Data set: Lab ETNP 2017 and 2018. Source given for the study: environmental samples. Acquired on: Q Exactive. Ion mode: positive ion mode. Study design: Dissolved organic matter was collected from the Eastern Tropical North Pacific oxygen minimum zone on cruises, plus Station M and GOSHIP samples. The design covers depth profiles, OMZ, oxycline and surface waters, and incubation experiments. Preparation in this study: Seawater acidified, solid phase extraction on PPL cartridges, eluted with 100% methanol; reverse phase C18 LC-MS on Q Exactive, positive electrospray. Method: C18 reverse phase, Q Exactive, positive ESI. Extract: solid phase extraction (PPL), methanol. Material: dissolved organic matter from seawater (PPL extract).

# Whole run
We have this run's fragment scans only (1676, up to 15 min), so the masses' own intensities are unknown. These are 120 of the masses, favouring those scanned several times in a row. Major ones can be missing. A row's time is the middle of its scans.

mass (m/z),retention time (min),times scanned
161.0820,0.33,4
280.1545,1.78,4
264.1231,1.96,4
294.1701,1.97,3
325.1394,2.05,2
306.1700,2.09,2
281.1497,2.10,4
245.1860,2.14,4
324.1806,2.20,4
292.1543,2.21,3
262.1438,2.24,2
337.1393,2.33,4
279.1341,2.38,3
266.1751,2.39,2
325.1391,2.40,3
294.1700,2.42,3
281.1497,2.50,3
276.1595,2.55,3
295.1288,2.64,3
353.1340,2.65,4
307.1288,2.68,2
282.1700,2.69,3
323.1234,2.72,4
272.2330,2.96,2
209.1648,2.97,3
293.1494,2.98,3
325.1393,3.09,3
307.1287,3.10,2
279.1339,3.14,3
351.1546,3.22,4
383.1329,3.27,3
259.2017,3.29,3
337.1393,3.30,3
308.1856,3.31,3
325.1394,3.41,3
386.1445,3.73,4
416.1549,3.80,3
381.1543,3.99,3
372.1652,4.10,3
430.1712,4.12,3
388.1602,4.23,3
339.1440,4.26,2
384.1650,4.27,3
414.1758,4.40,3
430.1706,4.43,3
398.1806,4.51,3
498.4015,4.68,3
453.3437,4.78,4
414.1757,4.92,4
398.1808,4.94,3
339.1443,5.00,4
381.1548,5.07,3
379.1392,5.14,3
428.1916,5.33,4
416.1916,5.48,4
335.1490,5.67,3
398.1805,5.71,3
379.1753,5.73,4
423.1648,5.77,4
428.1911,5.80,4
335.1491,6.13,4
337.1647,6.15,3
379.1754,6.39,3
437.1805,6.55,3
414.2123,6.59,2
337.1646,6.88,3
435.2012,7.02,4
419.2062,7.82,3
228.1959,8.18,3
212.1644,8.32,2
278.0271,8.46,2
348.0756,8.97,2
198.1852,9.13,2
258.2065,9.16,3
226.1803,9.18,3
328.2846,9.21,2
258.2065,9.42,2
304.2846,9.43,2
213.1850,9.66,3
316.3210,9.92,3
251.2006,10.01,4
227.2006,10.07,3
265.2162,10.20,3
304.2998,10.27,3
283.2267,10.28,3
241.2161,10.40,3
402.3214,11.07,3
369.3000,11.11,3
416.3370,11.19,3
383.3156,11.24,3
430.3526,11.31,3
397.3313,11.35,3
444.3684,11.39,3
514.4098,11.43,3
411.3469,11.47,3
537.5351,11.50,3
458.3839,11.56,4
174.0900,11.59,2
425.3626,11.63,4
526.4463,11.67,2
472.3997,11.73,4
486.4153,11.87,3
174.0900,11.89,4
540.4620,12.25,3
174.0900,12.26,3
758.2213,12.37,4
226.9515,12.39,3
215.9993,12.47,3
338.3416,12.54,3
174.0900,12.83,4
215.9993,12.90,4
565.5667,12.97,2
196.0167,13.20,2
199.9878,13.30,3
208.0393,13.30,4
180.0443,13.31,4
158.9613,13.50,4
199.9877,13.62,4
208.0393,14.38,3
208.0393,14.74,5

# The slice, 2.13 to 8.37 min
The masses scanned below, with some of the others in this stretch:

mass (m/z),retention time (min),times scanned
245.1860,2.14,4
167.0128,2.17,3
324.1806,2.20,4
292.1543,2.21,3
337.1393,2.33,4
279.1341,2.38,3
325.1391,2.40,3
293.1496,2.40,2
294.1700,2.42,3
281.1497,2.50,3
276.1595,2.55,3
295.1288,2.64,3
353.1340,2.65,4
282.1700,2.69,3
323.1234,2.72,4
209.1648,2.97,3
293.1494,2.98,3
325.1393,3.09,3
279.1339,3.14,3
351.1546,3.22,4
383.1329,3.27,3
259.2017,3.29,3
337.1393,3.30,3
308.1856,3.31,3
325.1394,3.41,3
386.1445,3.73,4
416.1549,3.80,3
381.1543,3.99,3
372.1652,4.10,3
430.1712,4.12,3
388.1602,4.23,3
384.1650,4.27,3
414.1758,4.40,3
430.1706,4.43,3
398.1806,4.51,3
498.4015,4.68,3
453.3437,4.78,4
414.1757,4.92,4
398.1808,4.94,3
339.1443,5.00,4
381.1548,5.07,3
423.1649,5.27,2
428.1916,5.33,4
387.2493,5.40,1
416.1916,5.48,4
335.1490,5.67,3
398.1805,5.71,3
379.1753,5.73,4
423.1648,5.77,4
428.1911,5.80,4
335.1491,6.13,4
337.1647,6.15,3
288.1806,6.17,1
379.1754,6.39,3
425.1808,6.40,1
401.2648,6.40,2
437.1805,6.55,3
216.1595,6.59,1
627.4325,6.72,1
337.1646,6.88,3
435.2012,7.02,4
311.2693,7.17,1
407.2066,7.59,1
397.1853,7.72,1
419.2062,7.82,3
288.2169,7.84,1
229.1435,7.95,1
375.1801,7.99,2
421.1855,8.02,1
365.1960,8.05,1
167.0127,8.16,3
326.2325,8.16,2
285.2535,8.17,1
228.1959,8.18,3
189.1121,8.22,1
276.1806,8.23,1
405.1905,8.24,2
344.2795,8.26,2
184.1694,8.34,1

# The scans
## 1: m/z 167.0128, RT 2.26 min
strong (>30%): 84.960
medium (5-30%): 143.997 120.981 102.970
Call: Likely inorganic or metal-containing ion.

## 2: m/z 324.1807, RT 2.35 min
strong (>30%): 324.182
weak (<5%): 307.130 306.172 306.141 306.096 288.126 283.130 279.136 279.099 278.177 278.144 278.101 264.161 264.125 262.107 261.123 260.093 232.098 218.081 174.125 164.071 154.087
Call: Tentative composition C17H26NO5+. This scan alone may not settle the call.

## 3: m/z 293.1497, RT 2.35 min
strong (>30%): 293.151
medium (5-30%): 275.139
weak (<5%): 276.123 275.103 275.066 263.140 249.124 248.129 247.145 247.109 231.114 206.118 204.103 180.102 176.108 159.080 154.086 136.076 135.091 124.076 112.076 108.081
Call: Tentative composition C15H21N2O4+.
Fragment ions: 293.151 C15H21N2O4+ precursor; 276.123 C15H18NO4+ (loss of NH3); 275.139 C15H19N2O3+ (loss of H2O); 263.140 C14H19N2O3+ (loss of CH2O); 249.124 C13H17N2O3+ (loss of C2H4O); 247.145 C14H19N2O2+ (loss of CH2O2); 206.118 C12H16NO2+ (loss of C3H5NO2); 204.103 C12H14NO2+ (loss of C3H7NO2); 180.102 C10H14NO2+ (loss of C5H7NO2); 176.108 C11H14NO+ (loss of C4H7NO3); 159.080 C11H11O+ (loss of C4H10N2O3); 154.086 C8H12NO2+ (loss of C7H9NO2); 136.076 C8H10NO+ (loss of C7H11NO3); 135.091 C8H11N2+ (loss of C7H10O4); 124.076 C7H10NO+ (loss of C8H11NO3); 112.076 C6H10NO+ (loss of C9H11NO3); 108.081 C7H10N+ (loss of C8H11NO4)
Ranked candidates for C15H20N2O4 [M+H]+: Epiderstatin, CC1CC(C)C(O)=NC1=CC(=O)CC1CC(=O)N=C(O)C1 0.17; Bripiodionen, CC(C)C1OC(=C2C(=O)C(CC(N)=O)N=C2O)C=CC1C 0.10; CC1=C(N2CC(O)C3(CC4CCC(C3)N4)C2=O)COC1=O 0.04; CC1=C(N2CCC3(CC4COCC(C3)N4)C2=O)COC1=O 0.03; none of these 0.66

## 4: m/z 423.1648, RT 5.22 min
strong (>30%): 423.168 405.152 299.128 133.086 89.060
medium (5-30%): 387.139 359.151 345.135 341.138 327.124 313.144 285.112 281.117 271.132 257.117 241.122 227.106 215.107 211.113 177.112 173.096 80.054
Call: C21H27O9+; most likely C21H26O9 as [M+H]+. No structure assigned.
Fragment ions: 423.168 C21H27O9+ precursor; 341.138 C20H21O5+; 327.124 C19H19O5+; 313.144 C19H21O4+ (loss of C2H6O5); 299.128 C18H19O4+ (loss of C3H8O5); 285.112 C17H17O4+ (loss of C4H10O5); 281.117 C18H17O3+; 271.132 C17H19O3+ (loss of C4H8O6); 257.117 C16H17O3+ (loss of C5H10O6); 241.122 C16H17O2+ (loss of C5H10O7); 227.106 C15H15O2+ (loss of C6H12O7); 215.107 C14H15O2+; 211.113 C15H15O+; 177.112 C8H17O4+; 173.096 C12H13O+; 133.086 C6H13O3+; 89.060 C4H9O2+

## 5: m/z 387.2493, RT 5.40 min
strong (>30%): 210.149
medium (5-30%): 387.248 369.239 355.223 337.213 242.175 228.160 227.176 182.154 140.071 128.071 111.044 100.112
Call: C19H35N2O6+; most likely C19H34N2O6 as [M+H]+. No structure assigned.
Fragment ions: 387.248 C19H35N2O6+ precursor; 369.239 C19H33N2O5+ (loss of H2O); 355.223 C18H31N2O5+ (loss of CH4O); 337.213 C18H29N2O4+; 242.175 C13H24NO3+ (loss of C6H11NO3); 228.160 C12H22NO3+ (loss of C7H13NO3); 227.176 C12H23N2O2+ (loss of C7H12O4); 210.149 C12H20NO2+ (loss of C7H15NO4); 182.154 C11H20NO+; 140.071 C7H10NO2+; 128.071 C6H10NO2+; 111.044 C6H7O2+; 100.112 C6H14N+

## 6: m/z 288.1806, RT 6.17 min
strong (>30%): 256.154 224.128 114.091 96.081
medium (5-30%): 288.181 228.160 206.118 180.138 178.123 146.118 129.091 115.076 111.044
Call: C14H26NO5+; most likely C14H25NO5 as [M+H]+. No structure assigned. Likely class: Fatty Acyls.
Fragment ions: 288.181 C14H26NO5+ precursor; 256.154 C13H22NO4+ (loss of CH4O); 228.160 C12H22NO3+ (loss of C2H4O2); 224.128 C12H18NO3+; 206.118 C12H16NO2+; 180.138 C11H18NO+ (loss of C3H8O4); 178.123 C11H16NO+; 146.118 C7H16NO2+ (loss of C7H10O3); 129.091 C7H13O2+ (loss of C7H13NO3); 115.076 C6H11O2+ (loss of C8H15NO3); 114.091 C6H12NO+ (loss of C8H14O4); 111.044 C6H7O2+ (loss of C8H19NO3); 96.081 C6H10N+ (loss of C8H16O5)
Ranked candidates for C14H25NO5 [M+H]+: COC(=O)CCCCCNC(=O)CCCCCC(=O)O (in silico) 0.10; COC(=O)CCCCCNC(=O)CCCCC(=O)OC (in silico) 0.05; none of these 0.85

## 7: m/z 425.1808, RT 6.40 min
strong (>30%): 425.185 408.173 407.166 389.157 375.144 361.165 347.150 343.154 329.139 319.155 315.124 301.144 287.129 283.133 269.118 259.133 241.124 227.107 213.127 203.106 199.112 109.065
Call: C21H29O9+; most likely C21H28O9 as [M+H]+. No structure assigned.
Fragment ions: 425.185 C21H29O9+ precursor; 375.144 C20H23O7+; 361.165 C20H25O6+ (loss of CH2O2 + H2O); 347.150 C19H23O6+ (loss of C2H6O3); 343.154 C20H23O5+; 329.139 C19H21O5+; 319.155 C18H23O5+ (loss of C3H6O4); 315.124 C18H19O5+; 301.144 C18H21O4+ (loss of C3H8O5); 283.133 C18H19O3+; 259.133 C16H19O3+ (loss of C5H10O6); 227.107 C15H15O2+ (loss of C6H14O7); 213.127 C15H17O+; 203.106 C13H15O2+; 199.112 C14H15O+; 109.065 C7H9O+

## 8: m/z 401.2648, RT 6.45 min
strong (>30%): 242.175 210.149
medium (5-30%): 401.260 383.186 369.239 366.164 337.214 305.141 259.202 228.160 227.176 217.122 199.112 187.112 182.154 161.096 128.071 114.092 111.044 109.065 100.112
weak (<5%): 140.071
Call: C20H37N2O6+; most likely C20H36N2O6 as [M+H]+. No structure assigned. Likely class: Fatty Acyls.
Fragment ions: 401.260 C20H37N2O6+ precursor; 369.239 C19H33N2O5+ (loss of CH4O); 259.202 C13H27N2O3+ (loss of C7H10O3); 242.175 C13H24NO3+ (loss of C7H13NO3); 228.160 C12H22NO3+ (loss of C8H15NO3); 227.176 C12H23N2O2+ (loss of C8H14O4); 217.122 C14H17O2+; 210.149 C12H20NO2+ (loss of C8H17NO4); 199.112 C14H15O+; 187.112 C13H15O+; 182.154 C11H20NO+; 161.096 C11H13O+; 140.071 C7H10NO2+; 128.071 C6H10NO2+; 114.092 C6H12NO+; 111.044 C6H7O2+; 109.065 C7H9O+; 100.112 C6H14N+
Ranked candidates for C20H36N2O6 [M+H]+: COC(=O)CCCCC(=O)NCCCCCCNC(=O)CCCCC(=O)OC 0.24; O=C(O)CCCCCC(=O)NCCCCCCNC(=O)CCCCCC(=O)O 0.03; none of these 0.73

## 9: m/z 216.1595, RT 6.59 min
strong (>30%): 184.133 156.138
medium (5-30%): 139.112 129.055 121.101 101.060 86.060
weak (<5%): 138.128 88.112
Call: C11H22NO3+; most likely C11H21NO3 as [M+H]+. No structure assigned. Likely class: Fatty Acyls.
Fragment ions: 184.133 C10H18NO2+ (loss of CH4O); 156.138 C9H18NO+ (loss of C2H4O2); 139.112 C9H15O+ (loss of C2H7NO2); 138.128 C9H16N+ (loss of C2H6O3); 129.055 C6H9O3+ (loss of C5H13N); 121.101 C9H13+; 101.060 C5H9O2+ (loss of C6H13NO); 88.112 C5H14N+ (loss of C6H8O3); 86.060 C4H8NO+ (loss of C7H14O2)

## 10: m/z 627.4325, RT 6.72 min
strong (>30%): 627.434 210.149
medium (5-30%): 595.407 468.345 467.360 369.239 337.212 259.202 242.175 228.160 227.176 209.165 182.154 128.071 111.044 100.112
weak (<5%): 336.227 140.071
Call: C32H59N4O8+; most likely C32H58N4O8 as [M+H]+. No structure assigned. Likely class: Fatty Acyls.
Fragment ions: 627.434 C32H59N4O8+ precursor; 595.407 C31H55N4O7+ (loss of CH4O); 467.360 C25H47N4O4+ (loss of C7H12O4); 369.239 C19H33N2O5+; 337.212 C18H29N2O4+; 259.202 C13H27N2O3+; 242.175 C13H24NO3+; 228.160 C12H22NO3+; 227.176 C12H23N2O2+; 210.149 C12H20NO2+; 209.165 C12H21N2O+; 182.154 C11H20NO+; 140.071 C7H10NO2+; 128.071 C6H10NO2+; 111.044 C6H7O2+; 100.112 C6H14N+

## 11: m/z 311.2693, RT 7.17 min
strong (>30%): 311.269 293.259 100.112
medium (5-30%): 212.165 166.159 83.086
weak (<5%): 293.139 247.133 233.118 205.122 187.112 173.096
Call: Ion formula C18H35N2O2+; adduct and structure open.
Fragment ions: 311.269 C18H35N2O2+ precursor; 293.259 C18H33N2O+ (loss of H2O); 212.165 C12H22NO2+ (loss of C6H13N); 166.159 C11H20N+ (loss of C7H15NO2); 100.112 C6H14N+; 83.086 C6H11+

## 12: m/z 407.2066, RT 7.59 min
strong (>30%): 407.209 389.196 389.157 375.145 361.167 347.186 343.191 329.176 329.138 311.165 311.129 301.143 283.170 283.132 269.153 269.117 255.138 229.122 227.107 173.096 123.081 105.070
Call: C22H31O7+; most likely C22H30O7 as [M+H]+. No structure assigned. Likely class: Prenol lipids.
Fragment ions: 407.209 C22H31O7+ precursor; 389.196 C22H29O6+ (loss of H2O); 347.186 C20H27O5+ (loss of C2H4O2); 343.191 C21H27O4+ (loss of CH2O2 + H2O); 329.138 C19H21O5+; 311.165 C20H23O3+; 311.129 C19H19O4+; 301.143 C18H21O4+ (loss of C4H10O3); 283.170 C19H23O2+ (loss of C3H8O5); 269.153 C18H21O2+ (loss of C4H10O5); 255.138 C17H19O2+ (loss of C5H12O5); 229.122 C15H17O2+ (loss of C7H14O5); 227.107 C15H15O2+ (loss of C7H16O5); 173.096 C12H13O+; 123.081 C8H11O+; 105.070 C8H9+
Ranked candidates for C22H30O7 [M+H]+: Amarolide 11-acetate, CC(=O)OC1C(=O)C(C)C2CC(=O)OC3CC4C(C)CC(O)C(=O)C4(C)C1C32C 0.07; COC1=C(C)C2(O)CC(=O)OC3CC4C(C)CC(O)C(=O)C4(C)C(C)(C1=O)C32C 0.06; Shinjulactone L, CC(=O)OC1C(=O)C2C3(C)C(=O)C(O)CC(C)C3CC3OC(=O)CC(C1C)C32C 0.05; none of these 0.82

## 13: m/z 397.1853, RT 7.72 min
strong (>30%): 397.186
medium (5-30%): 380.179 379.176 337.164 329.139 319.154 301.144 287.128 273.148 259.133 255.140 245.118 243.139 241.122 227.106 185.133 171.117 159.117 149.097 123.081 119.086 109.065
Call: C20H29O8+; most likely C20H28O8 as [M+H]+. No structure assigned.
Fragment ions: 397.186 C20H29O8+ precursor; 379.176 C20H27O7+ (loss of H2O); 337.164 C18H25O6+ (loss of C2H4O2); 329.139 C19H21O5+; 319.154 C18H23O5+ (loss of C2H6O3); 301.144 C18H21O4+; 287.128 C17H19O4+; 273.148 C17H21O3+ (loss of C3H8O5); 259.133 C16H19O3+ (loss of C4H10O5); 245.118 C15H17O3+ (loss of C5H12O5); 243.139 C16H19O2+ (loss of C4H10O6); 185.133 C14H17+; 171.117 C13H15+; 159.117 C12H15+; 149.097 C10H13O+; 123.081 C8H11O+; 119.086 C9H11+; 109.065 C7H9O+

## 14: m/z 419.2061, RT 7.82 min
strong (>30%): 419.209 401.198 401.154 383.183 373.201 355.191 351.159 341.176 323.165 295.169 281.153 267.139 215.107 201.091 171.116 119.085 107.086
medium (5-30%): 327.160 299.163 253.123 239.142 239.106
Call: Ion formula C23H31O7+; adduct and structure open.
Fragment ions: 419.209 C23H31O7+ precursor; 373.201 C22H29O5+ (loss of CH2O2); 355.191 C22H27O4+ (loss of CH2O2 + H2O); 351.159 C22H23O4+; 341.176 C21H25O4+ (loss of C2H6O3); 327.160 C20H23O4+ (loss of C3H8O3); 323.165 C21H23O3+; 295.169 C20H23O2+ (loss of C3H8O5); 281.153 C19H21O2+ (loss of C4H10O5); 267.139 C18H19O2+ (loss of C5H12O5); 253.123 C17H17O2+ (loss of C6H14O5); 239.106 C16H15O2+ (loss of C7H16O5); 215.107 C14H15O2+; 201.091 C13H13O2+; 171.116 C13H15+; 119.085 C9H11+; 107.086 C8H11+

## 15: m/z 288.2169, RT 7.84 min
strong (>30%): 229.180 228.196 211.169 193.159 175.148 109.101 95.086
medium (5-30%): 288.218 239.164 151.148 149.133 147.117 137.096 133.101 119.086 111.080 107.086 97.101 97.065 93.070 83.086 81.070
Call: Ion formula C15H30NO4+; adduct and structure open.
Fragment ions: 288.218 C15H30NO4+ precursor; 239.164 C14H23O3+; 229.180 C13H25O3+ (loss of C2H5NO); 228.196 C13H26NO2+ (loss of C2H4O2); 211.169 C13H23O2+ (loss of C2H7NO2); 193.159 C13H21O+; 175.148 C13H19+; 151.148 C11H19+ (loss of C4H11NO4); 149.133 C11H17+; 147.117 C11H15+; 137.096 C9H13O+; 133.101 C10H13+; 119.086 C9H11+; 111.080 C7H11O+ (loss of C8H19NO3); 109.101 C8H13+ (loss of C7H17NO4); 107.086 C8H11+; 97.101 C7H13+ (loss of C8H17NO4); 97.065 C6H9O+ (loss of C9H21NO3); 95.086 C7H11+ (loss of C8H19NO4); 93.070 C7H9+; 83.086 C6H11+; 81.070 C6H9+

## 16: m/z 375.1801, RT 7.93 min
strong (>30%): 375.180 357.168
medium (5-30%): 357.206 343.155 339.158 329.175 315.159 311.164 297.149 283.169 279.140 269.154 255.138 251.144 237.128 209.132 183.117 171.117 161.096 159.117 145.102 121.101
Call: Ion formula C21H27O6+; adduct and structure open.
Fragment ions: 375.180 C21H27O6+ precursor; 343.155 C20H23O5+ (loss of CH4O); 339.158 C21H23O4+ (loss of 2 H2O); 329.175 C20H25O4+ (loss of CH2O2); 315.159 C19H23O4+ (loss of C2H4O2); 311.164 C20H23O3+ (loss of CH2O2 + H2O); 297.149 C19H21O3+ (loss of C2H6O3); 283.169 C19H23O2+ (loss of C2H4O4); 269.154 C18H21O2+ (loss of C3H6O4); 255.138 C17H19O2+ (loss of C4H8O4); 237.128 C17H17O+ (loss of C4H10O5); 209.132 C16H17+ (loss of C5H10O6); 183.117 C14H15+ (loss of C7H12O6); 171.117 C13H15+; 161.096 C11H13O+; 159.117 C12H15+; 145.102 C11H13+; 121.101 C9H13+

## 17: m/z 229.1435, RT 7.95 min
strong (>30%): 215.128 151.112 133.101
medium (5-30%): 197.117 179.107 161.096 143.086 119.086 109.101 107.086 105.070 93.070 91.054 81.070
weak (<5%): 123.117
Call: C12H21O4+; most likely C12H20O4 as [M+H]+. No structure assigned.
Fragment ions: 215.128 C11H19O4+ (loss of CH2); 197.117 C11H17O3+ (loss of CH4O); 179.107 C11H15O2+; 161.096 C11H13O+; 151.112 C10H15O+ (loss of C2H6O3); 143.086 C11H11+; 133.101 C10H13+; 123.117 C9H15+ (loss of C3H6O4); 119.086 C9H11+; 109.101 C8H13+ (loss of C4H8O4); 107.086 C8H11+ (loss of C4H10O4); 105.070 C8H9+; 93.070 C7H9+ (loss of C5H12O4); 91.054 C7H7+; 81.070 C6H9+ (loss of C6H12O4)

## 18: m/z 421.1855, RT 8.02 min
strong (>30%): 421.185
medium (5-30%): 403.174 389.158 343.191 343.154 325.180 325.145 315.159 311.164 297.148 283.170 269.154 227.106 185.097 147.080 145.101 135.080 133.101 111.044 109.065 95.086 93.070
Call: C22H29O8+; most likely C22H28O8 as [M+H]+. No structure assigned.
Fragment ions: 421.185 C22H29O8+ precursor; 403.174 C22H27O7+ (loss of H2O); 343.191 C21H27O4+ (loss of CH2O4); 343.154 C20H23O5+ (loss of C2H6O3); 325.180 C21H25O3+ (loss of CH4O5); 315.159 C19H23O4+ (loss of C3H6O4); 311.164 C20H23O3+ (loss of C2H6O5); 297.148 C19H21O3+ (loss of C3H8O5); 283.170 C19H23O2+ (loss of C3H6O6); 269.154 C18H21O2+ (loss of C4H8O6); 227.106 C15H15O2+ (loss of C7H14O6); 185.097 C13H13O+; 147.080 C10H11O+; 145.101 C11H13+; 135.080 C9H11O+; 133.101 C10H13+; 111.044 C6H7O2+; 109.065 C7H9O+; 95.086 C7H11+; 93.070 C7H9+

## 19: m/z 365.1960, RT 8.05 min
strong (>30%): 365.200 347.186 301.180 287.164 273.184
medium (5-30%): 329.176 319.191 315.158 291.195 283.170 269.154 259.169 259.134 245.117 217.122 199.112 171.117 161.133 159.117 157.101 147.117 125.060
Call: C20H29O6+; most likely C20H28O6 as [M+H]+. No structure assigned.
Fragment ions: 365.200 C20H29O6+ precursor; 347.186 C20H27O5+ (loss of H2O); 319.191 C19H27O4+ (loss of CH2O2); 301.180 C19H25O3+ (loss of CH2O2 + H2O); 291.195 C18H27O3+ (loss of C2H2O3); 287.164 C18H23O3+ (loss of C2H6O3); 283.170 C19H23O2+; 269.154 C18H21O2+; 259.169 C17H23O2+ (loss of C3H6O4); 259.134 C16H19O3+ (loss of C4H10O3); 245.117 C15H17O3+ (loss of C5H12O3); 217.122 C14H17O2+ (loss of C6H12O4); 199.112 C14H15O+ (loss of C6H14O5); 171.117 C13H15+ (loss of C7H14O6); 161.133 C12H17+; 159.117 C12H15+; 157.101 C12H13+; 147.117 C11H15+; 125.060 C7H9O2+

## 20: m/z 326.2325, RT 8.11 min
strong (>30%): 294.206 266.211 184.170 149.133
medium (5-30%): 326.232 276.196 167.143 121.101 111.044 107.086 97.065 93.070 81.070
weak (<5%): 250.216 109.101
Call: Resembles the [M+H]+ spectrum of FA 11:1 amide of valine (m/z 284.2220); the precursor differs by +C2H2O. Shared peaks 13, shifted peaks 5. Formula C18H31NO4, [M+H]+. Treat the relationship as a lead only.
Fragment ions: 326.232 C18H32NO4+ precursor; 294.206 C17H28NO3+ (loss of CH4O); 266.211 C16H28NO2+ (loss of C2H4O2); 167.143 C11H19O+ (loss of C7H13NO3); 149.133 C11H17+ (loss of C7H15NO4); 121.101 C9H13+; 109.101 C8H13+; 107.086 C8H11+; 97.065 C6H9O+; 93.070 C7H9+; 81.070 C6H9+

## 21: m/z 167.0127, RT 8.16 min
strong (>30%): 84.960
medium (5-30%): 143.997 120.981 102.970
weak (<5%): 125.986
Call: Likely inorganic or metal-containing ion.

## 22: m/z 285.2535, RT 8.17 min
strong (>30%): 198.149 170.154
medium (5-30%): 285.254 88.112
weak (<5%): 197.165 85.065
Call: [M+H]+ of C16H32N2O2; best candidate, uncertain: N,N'-dipentylhexanediamide, CCCCCNC(=O)CCCCC(=O)NCCCCC. Likely class: Fatty Acyls.
Fragment ions: 285.254 C16H33N2O2+ precursor; 198.149 C11H20NO2+ (loss of C5H13N); 197.165 C11H21N2O+ (loss of C5H12O); 170.154 C10H20NO+ (loss of C6H13NO); 88.112 C5H14N+ (loss of C11H19NO2); 85.065 C5H9O+
Ranked candidates for C16H32N2O2 [M+H]+: N,N'-dipentylhexanediamide, CCCCCNC(=O)CCCCC(=O)NCCCCC 0.59; N,N'-bis(3-methylbutyl)hexanediamide, CC(C)CCNC(=O)CCCCC(=O)NCCC(C)C 0.06; none of these 0.35

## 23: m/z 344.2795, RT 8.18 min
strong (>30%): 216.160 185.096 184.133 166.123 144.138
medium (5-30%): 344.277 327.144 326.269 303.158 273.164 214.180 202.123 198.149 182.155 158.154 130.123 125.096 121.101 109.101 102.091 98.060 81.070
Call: Ion formula C19H38NO4+; adduct and structure open.
Fragment ions: 344.277 C19H38NO4+ precursor; 326.269 C19H36NO3+ (loss of H2O); 216.160 C11H22NO3+ (loss of C8H16O); 214.180 C12H24NO2+ (loss of C7H14O2); 198.149 C11H20NO2+ (loss of C8H18O2); 184.133 C10H18NO2+ (loss of C9H20O2); 182.155 C11H20NO+ (loss of C8H18O3); 166.123 C10H16NO+; 158.154 C9H20NO+ (loss of C10H18O3); 144.138 C8H18NO+; 130.123 C7H16NO+; 125.096 C8H13O+; 121.101 C9H13+; 109.101 C8H13+; 102.091 C5H12NO+; 98.060 C5H8NO+; 81.070 C6H9+

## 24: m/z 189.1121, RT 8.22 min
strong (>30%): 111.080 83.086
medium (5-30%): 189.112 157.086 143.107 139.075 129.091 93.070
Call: Ion formula C9H17O4+; adduct and structure open.
Fragment ions: 189.112 C9H17O4+ precursor; 157.086 C8H13O3+ (loss of CH4O); 143.107 C8H15O2+ (loss of CH2O2); 139.075 C8H11O2+; 129.091 C7H13O2+ (loss of C2H4O2); 111.080 C7H11O+ (loss of C2H6O3); 93.070 C7H9+; 83.086 C6H11+ (loss of C3H6O4)

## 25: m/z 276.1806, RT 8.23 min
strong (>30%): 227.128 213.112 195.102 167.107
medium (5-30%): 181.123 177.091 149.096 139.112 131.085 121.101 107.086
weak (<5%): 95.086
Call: Ion formula C13H26NO5+; adduct and structure open.
Fragment ions: 227.128 C12H19O4+; 213.112 C11H17O4+; 195.102 C11H15O3+; 181.123 C11H17O2+; 177.091 C11H13O2+; 167.107 C10H15O2+; 149.096 C10H13O+; 139.112 C9H15O+ (loss of C4H11NO4); 131.085 C10H11+; 121.101 C9H13+; 107.086 C8H11+; 95.086 C7H11+ (loss of C6H15NO5)

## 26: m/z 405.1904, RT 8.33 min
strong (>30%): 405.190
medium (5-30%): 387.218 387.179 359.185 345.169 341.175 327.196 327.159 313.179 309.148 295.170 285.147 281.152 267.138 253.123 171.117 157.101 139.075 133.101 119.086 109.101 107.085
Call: Ion formula C22H29O7+; adduct and structure open.
Fragment ions: 405.190 C22H29O7+ precursor; 387.179 C22H27O6+ (loss of H2O); 359.185 C21H27O5+ (loss of CH2O2); 345.169 C20H25O5+ (loss of C2H4O2); 341.175 C21H25O4+ (loss of CH2O2 + H2O); 327.196 C21H27O3+ (loss of CH2O4); 327.159 C20H23O4+ (loss of C2H6O3); 309.148 C20H21O3+; 295.170 C20H23O2+ (loss of C2H6O5); 267.138 C18H19O2+ (loss of C4H10O5); 253.123 C17H17O2+ (loss of C5H12O5); 171.117 C13H15+; 157.101 C12H13+; 139.075 C8H11O2+; 133.101 C10H13+; 119.086 C9H11+; 109.101 C8H13+; 107.085 C8H11+

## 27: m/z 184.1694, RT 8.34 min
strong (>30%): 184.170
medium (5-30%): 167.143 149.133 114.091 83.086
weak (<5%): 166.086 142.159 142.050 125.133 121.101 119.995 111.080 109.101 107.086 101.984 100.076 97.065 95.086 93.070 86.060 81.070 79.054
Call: Ion formula C11H22NO+; adduct and structure open.
Fragment ions: 184.170 C11H22NO+ precursor; 167.143 C11H19O+ (loss of NH3); 149.133 C11H17+ (loss of H2O + NH3); 142.159 C9H20N+ (loss of C2H2O); 125.133 C9H17+ (loss of C2H5NO); 121.101 C9H13+; 114.091 C6H12NO+ (loss of C5H10); 111.080 C7H11O+ (loss of C4H11N); 109.101 C8H13+ (loss of C3H9NO); 107.086 C8H11+; 100.076 C5H10NO+ (loss of C6H12); 97.065 C6H9O+ (loss of C5H13N); 95.086 C7H11+ (loss of C4H11NO); 93.070 C7H9+; 86.060 C4H8NO+ (loss of C7H14); 83.086 C6H11+ (loss of C5H11NO); 81.070 C6H9+ (loss of C5H13NO); 79.054 C6H7+

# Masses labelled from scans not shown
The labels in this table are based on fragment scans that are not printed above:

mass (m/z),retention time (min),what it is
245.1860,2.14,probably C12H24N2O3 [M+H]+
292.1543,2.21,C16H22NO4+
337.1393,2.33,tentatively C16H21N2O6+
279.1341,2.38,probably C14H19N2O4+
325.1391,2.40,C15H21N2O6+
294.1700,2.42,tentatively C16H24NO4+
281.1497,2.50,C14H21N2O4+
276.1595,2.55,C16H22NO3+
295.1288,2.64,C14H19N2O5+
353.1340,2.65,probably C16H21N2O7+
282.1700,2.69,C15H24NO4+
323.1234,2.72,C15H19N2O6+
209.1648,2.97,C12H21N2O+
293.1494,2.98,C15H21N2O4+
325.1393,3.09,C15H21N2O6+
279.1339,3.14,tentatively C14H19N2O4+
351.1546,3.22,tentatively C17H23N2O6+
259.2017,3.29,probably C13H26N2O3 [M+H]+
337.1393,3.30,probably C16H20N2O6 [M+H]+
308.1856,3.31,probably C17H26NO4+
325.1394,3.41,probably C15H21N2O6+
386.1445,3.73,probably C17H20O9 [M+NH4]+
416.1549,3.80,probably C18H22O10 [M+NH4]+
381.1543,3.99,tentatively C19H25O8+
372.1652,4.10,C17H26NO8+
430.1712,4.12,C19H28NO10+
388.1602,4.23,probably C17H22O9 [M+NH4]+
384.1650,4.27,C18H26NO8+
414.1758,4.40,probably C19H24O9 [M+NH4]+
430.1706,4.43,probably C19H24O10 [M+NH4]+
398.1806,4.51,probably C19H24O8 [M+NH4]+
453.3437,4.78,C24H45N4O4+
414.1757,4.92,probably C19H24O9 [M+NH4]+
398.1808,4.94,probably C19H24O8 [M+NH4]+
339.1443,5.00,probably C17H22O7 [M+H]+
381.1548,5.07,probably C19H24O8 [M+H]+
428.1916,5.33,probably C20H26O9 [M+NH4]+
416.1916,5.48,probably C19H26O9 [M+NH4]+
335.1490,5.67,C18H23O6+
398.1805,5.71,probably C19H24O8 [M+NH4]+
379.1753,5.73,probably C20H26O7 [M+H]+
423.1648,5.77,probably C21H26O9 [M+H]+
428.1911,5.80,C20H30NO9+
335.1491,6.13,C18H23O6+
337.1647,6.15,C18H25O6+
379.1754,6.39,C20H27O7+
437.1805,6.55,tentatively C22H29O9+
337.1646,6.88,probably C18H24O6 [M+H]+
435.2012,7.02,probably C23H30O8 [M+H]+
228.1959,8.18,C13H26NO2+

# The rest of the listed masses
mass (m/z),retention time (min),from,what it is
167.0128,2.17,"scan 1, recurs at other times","probably an inorganic or metal-containing ion (perhaps background, or a peak's tail)"
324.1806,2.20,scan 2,tentatively C17H26NO5+
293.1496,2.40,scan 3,tentatively C15H21N2O4+
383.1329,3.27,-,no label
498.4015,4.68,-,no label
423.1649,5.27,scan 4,probably C21H26O9 [M+H]+
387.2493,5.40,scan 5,probably C19H34N2O6 [M+H]+
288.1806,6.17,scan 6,probably C14H25NO5 [M+H]+
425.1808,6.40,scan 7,probably C21H28O9 [M+H]+
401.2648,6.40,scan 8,probably C20H36N2O6 [M+H]+
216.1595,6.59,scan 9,probably C11H21NO3 [M+H]+
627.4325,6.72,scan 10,probably C32H58N4O8 [M+H]+
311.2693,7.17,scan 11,C18H35N2O2+
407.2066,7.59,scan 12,probably C22H30O7 [M+H]+
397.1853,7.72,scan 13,probably C20H28O8 [M+H]+
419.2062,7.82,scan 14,C23H31O7+
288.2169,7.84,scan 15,C15H30NO4+
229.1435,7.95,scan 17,probably C12H20O4 [M+H]+
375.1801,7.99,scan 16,C21H27O6+
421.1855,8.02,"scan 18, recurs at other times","probably C22H28O8 [M+H]+ (perhaps background, or a peak's tail)"
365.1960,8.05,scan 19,probably C20H28O6 [M+H]+
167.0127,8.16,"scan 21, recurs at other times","probably an inorganic or metal-containing ion (perhaps background, or a peak's tail)"
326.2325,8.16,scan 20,probably C18H31NO4 [M+H]+
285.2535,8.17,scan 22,"tentatively N,N'-dipentylhexanediamide, C16H32N2O2 [M+H]+, usually a lab contaminant"
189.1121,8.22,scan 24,C9H17O4+
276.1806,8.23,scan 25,C13H26NO5+
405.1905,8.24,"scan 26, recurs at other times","C22H29O7+ (perhaps background, or a peak's tail)"
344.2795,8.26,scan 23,C19H38NO4+
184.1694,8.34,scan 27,C11H22NO+